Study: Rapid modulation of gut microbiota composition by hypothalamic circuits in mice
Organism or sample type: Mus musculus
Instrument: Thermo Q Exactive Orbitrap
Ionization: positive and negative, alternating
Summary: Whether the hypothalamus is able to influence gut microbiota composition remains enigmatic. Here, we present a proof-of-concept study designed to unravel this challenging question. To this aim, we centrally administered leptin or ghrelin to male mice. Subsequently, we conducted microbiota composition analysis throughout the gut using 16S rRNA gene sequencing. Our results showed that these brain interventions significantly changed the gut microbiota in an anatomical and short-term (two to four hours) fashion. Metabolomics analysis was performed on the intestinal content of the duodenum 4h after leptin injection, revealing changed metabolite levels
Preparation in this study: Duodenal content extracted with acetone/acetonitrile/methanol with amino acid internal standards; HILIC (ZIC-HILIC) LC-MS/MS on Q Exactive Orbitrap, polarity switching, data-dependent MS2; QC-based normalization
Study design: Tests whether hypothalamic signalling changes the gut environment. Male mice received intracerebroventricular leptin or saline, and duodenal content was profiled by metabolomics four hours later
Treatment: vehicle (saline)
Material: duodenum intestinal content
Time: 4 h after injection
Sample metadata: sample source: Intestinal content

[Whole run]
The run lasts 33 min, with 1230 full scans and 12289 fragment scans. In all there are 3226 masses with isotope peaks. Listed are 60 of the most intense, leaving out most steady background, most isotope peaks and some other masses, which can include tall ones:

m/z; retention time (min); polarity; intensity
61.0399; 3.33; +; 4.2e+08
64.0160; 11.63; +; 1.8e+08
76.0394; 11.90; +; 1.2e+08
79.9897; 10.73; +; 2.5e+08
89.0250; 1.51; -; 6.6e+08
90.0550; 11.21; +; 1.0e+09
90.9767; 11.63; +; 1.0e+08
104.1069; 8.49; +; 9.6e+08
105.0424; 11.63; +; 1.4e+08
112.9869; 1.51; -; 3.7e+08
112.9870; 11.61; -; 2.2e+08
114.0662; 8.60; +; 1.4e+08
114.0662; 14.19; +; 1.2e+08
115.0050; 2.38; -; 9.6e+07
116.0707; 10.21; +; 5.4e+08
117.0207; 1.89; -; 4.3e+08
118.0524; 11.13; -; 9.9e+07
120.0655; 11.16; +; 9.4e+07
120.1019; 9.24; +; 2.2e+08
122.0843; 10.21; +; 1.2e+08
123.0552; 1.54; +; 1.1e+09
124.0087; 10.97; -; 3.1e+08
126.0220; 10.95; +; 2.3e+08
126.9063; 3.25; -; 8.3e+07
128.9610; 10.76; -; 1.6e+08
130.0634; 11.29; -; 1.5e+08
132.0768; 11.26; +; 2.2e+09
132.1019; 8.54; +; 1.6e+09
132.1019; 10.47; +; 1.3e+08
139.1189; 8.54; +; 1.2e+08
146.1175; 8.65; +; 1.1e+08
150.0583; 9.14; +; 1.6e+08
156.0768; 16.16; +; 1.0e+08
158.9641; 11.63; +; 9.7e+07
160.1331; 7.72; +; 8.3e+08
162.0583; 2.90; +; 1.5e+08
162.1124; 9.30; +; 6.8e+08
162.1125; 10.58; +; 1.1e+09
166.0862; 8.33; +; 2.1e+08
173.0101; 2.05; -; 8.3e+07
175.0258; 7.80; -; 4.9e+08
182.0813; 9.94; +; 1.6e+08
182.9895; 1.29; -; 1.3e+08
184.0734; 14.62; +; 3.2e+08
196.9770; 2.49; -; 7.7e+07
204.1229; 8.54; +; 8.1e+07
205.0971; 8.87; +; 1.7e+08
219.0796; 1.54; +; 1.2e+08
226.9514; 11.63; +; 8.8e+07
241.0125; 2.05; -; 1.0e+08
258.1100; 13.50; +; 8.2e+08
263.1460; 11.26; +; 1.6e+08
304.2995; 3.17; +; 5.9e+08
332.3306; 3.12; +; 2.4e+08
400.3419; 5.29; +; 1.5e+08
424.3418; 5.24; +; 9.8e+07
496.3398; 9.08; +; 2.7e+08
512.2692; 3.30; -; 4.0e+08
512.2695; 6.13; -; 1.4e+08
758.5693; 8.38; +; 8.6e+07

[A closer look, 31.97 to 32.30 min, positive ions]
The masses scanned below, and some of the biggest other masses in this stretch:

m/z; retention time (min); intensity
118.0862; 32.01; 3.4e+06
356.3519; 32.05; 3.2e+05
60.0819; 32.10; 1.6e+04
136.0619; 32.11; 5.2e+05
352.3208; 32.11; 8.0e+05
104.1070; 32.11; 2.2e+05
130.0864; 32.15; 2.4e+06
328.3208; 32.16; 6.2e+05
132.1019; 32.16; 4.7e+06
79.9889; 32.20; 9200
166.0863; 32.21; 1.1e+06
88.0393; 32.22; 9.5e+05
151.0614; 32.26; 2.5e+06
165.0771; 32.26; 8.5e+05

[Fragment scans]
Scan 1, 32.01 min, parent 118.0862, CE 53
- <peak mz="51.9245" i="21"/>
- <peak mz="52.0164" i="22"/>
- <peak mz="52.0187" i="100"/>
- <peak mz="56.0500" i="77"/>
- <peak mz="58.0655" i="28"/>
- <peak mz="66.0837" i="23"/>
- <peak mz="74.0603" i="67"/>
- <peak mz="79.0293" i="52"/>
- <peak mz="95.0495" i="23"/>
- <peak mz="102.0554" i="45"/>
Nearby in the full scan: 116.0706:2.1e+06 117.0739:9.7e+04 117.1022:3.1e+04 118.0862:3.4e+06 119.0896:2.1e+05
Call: Ion formula C5H12NO2+; adduct and structure open. Confidence 0.99.
Fragment ions: 102.0554 = C4H8NO2+; 74.0603 = C3H8NO+; 58.0655 = C3H8N+; 56.0500 = C3H6N+; 52.0187 = C3H2N+

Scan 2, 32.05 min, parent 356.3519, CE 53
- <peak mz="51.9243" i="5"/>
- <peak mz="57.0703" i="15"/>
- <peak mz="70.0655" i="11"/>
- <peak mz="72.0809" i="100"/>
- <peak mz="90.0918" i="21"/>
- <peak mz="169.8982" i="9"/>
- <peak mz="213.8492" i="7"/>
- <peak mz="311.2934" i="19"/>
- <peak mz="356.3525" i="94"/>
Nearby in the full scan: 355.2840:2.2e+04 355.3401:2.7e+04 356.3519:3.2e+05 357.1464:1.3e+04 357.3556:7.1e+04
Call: Likely formula C22H45NO2 ([M+H]+, ion C22H46NO2+). Confidence 0.99.
Fragment ions: 356.3525 = C22H46NO2+ (precursor); 90.0918 = C4H12NO+; 72.0809 = C4H10N+; 70.0655 = C4H8N+; 57.0703 = C4H9+
Structure candidates for C22H45NO2 [M+H]+, most likely first: 28% 2-(dimethylamino)ethyl octadecanoate, CCCCCCCCCCCCCCCCCC(=O)OCCN(C)C; 4% 1-(dimethylamino)ethyl octadecanoate, CCCCCCCCCCCCCCCCCC(=O)OC(C)N(C)C; 68% something else

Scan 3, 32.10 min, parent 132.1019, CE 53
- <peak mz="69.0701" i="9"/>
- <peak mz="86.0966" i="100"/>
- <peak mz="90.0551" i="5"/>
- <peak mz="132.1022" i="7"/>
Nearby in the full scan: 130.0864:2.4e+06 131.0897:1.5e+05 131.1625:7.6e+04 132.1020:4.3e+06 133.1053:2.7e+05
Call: Likely formula C6H13NO2 ([M+H]+, ion C6H14NO2+). Confidence 0.99. Class: Carboxylic acids and derivatives.
Fragment ions: 132.1022 = C6H14NO2+ (precursor); 90.0551 = C3H8NO2+; 86.0966 = C5H12N+; 69.0701 = C5H9+
Structure candidates for C6H13NO2 [M+H]+, most likely first: 10% 2-(propylamino)propanoic acid, CCCNC(C)C(=O)O; 9% Leucine, CC(C)CC(N)C(=O)O; 81% something else

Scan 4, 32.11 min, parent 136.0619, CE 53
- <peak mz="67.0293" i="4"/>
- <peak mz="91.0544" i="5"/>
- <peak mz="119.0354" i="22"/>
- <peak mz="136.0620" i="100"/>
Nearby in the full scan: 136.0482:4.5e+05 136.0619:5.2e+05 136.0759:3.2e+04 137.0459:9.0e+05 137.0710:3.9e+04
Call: Ion formula C5H6N5+; adduct and structure open. Confidence 1.00.
Fragment ions: 136.0620 = C5H6N5+ (precursor); 119.0354 = C5H3N4+; 67.0293 = C3H3N2+

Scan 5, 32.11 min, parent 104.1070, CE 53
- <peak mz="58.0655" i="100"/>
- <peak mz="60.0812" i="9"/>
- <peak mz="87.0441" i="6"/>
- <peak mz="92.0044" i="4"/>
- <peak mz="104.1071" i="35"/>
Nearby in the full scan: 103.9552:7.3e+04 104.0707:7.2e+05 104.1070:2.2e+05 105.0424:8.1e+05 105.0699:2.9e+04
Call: Ion formula C5H14NO+; adduct and structure open. Confidence 1.00. Class: Organonitrogen compounds.
Fragment ions: 104.1071 = C5H14NO+ (precursor); 60.0812 = C3H10N+; 58.0655 = C3H8N+

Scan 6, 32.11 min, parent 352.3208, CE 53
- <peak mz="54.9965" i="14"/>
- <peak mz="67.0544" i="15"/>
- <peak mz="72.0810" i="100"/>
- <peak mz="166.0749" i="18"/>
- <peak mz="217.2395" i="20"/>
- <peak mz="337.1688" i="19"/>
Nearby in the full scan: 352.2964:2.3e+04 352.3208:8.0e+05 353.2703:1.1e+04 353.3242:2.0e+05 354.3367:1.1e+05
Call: Ion formula C22H42NO2+; adduct and structure open. Confidence 0.92.
Fragment ions: 72.0810 = C4H10N+; 67.0544 = C5H7+

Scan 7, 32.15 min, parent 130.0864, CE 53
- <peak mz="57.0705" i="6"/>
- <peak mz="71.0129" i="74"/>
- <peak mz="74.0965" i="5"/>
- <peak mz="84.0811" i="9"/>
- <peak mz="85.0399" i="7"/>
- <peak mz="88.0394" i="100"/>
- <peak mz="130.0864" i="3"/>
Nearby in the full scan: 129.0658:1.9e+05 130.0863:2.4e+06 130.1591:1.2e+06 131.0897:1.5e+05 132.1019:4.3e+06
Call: Likely formula C6H11NO2 ([M+H]+, ion C6H12NO2+). Confidence 0.95.
Fragment ions: 130.0864 = C6H12NO2+ (precursor); 88.0394 = C3H6NO2+; 84.0811 = C5H10N+; 74.0965 = C4H12N+; 71.0129 = C3H3O2+; 57.0705 = C4H9+
Structure candidates for C6H11NO2 [M+H]+, most likely first: 9% CC(C)NC(=O)C=CO (in silico); 3% 3-propoxyprop-2-enamide, CCCOC=CC(N)=O; 3% 3-hydroxy-N-propylprop-2-enamide, CCCNC(=O)C=CO; 85% something else

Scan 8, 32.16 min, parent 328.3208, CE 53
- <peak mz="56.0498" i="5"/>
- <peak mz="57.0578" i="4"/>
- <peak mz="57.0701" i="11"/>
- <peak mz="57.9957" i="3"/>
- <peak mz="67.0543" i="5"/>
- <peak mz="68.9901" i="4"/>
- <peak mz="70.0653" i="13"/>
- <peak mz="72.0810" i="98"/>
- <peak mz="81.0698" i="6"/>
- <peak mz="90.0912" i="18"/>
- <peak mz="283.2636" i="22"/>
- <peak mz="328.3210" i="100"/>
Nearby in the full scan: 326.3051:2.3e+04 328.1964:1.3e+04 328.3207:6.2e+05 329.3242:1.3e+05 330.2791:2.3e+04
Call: Likely formula C20H41NO2 ([M+H]+, ion C20H42NO2+). Confidence 0.97. Class: Fatty Acyls.
Fragment ions: 328.3210 = C20H42NO2+ (precursor); 283.2636 = C18H35O2+; 90.0912 = C4H12NO+; 81.0698 = C6H9+; 72.0810 = C4H10N+; 70.0653 = C4H8N+; 67.0543 = C5H7+; 57.0701 = C4H9+; 56.0498 = C3H6N+
Structure candidates for C20H41NO2 [M+H]+, most likely first: 16% 2-(dimethylamino)ethyl hexadecanoate, CCCCCCCCCCCCCCCC(=O)OCCN(C)C; 9% 1-(dimethylamino)ethyl hexadecanoate, CCCCCCCCCCCCCCCC(=O)OC(C)N(C)C; 75% something else

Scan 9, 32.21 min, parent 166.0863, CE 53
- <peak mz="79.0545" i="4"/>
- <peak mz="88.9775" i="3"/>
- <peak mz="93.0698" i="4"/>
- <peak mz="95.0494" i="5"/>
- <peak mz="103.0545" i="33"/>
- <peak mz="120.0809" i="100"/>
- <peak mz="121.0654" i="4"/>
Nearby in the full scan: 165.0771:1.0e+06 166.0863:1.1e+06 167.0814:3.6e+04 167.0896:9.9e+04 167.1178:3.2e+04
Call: C9H11NO2, seen as [M+H]+. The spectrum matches Phenylalanine, NC(Cc1ccccc1)C(=O)O (MSI level 2).
Fragment ions: 120.0809 = C8H10N+ phenylalanine immonium; 103.0545 = C8H7+; 95.0494 = C6H7O+; 93.0698 = C7H9+ from *Cc1ccccc1; 79.0545 = C6H7+ from *c1ccccc1

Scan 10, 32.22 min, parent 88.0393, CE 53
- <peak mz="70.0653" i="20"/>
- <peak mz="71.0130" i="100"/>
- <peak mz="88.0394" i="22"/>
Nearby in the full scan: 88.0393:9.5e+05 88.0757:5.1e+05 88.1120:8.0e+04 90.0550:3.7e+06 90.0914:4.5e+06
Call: Ion formula C3H6NO2+; adduct and structure open. Confidence 1.00.
Fragment ions: 88.0394 = C3H6NO2+ (precursor); 71.0130 = C3H3O2+

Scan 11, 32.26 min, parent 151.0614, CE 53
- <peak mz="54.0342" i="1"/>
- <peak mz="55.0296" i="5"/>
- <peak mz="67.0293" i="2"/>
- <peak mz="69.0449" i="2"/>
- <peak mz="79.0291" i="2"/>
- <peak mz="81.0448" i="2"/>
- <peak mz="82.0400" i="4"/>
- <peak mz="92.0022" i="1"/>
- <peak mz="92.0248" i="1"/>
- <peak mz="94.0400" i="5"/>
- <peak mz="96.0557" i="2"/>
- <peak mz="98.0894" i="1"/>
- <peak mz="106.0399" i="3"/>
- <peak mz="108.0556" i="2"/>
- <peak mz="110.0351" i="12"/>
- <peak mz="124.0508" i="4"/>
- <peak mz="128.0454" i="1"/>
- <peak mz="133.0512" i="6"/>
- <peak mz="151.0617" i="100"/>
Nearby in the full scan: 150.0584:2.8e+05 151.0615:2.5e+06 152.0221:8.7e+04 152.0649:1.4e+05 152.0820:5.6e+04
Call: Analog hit: Hypoxanthine | O=c1[nH]cnc2[nH]cnc12 | [M+H]+ | delta +14.0157 | +CH2. Likely C6H6N4O, observed as [M+H]+. The scaffold is a hypothesis.
Fragment ions: 151.0617 = C6H7N4O+ (precursor); 133.0512 = C6H5N4+; 124.0508 = C5H6N3O+; 110.0351 = C4H4N3O+; 108.0556 = C5H6N3+; 106.0399 = C5H4N3+; 96.0557 = C4H6N3+; 94.0400 = C4H4N3+; 92.0248 = C4H2N3+; 82.0400 = C3H4N3+; 81.0448 = C4H5N2+; 79.0291 = C4H3N2+; 69.0449 = C3H5N2+; 67.0293 = C3H3N2+; 55.0296 = C2H3N2+; 54.0342 = C3H4N+

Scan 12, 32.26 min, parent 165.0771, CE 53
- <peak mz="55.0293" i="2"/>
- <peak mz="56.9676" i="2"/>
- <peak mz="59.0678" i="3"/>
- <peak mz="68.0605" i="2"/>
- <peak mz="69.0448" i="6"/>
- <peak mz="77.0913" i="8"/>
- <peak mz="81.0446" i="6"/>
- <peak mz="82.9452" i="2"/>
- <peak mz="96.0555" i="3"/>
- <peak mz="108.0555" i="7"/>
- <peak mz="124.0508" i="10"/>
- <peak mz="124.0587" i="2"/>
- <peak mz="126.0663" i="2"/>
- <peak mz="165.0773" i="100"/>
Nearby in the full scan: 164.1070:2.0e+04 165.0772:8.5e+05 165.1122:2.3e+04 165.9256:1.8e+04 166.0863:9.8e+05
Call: Ion formula C7H9N4O+; adduct and structure open. Confidence 1.00. Class: Imidazopyrimidines.
Fragment ions: 165.0773 = C7H9N4O+ (precursor); 126.0663 = C5H8N3O+; 124.0508 = C5H6N3O+; 108.0555 = C5H6N3+; 96.0555 = C4H6N3+; 81.0446 = C4H5N2+; 69.0448 = C3H5N2+; 55.0293 = C2H3N2+

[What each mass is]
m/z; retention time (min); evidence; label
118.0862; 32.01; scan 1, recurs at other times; C5H12NO2+ (perhaps background, or a peak's tail)
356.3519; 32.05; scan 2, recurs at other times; probably C22H45NO2 [M+H]+ (perhaps background, or a peak's tail)
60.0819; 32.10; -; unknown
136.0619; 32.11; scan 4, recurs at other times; C5H6N5+ (perhaps background, or a peak's tail)
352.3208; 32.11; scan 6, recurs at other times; C22H42NO2+ (perhaps background, or a peak's tail)
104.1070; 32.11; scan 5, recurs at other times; C5H14NO+ (perhaps background, or a peak's tail)
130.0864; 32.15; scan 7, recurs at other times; probably C6H11NO2 [M+H]+ (perhaps background, or a peak's tail)
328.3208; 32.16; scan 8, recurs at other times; probably C20H41NO2 [M+H]+ (perhaps background, or a peak's tail)
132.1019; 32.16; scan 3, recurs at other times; probably C6H13NO2 [M+H]+ (perhaps background, or a peak's tail)
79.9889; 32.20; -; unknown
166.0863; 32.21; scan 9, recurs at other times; putatively Phenylalanine, C9H11NO2 [M+H]+ (perhaps background, or a peak's tail)
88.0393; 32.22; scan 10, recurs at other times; C3H6NO2+ (perhaps background, or a peak's tail)
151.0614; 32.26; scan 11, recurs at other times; probably C6H6N4O [M+H]+ (perhaps background, or a peak's tail)
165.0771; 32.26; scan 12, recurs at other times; C7H9N4O+ (perhaps background, or a peak's tail)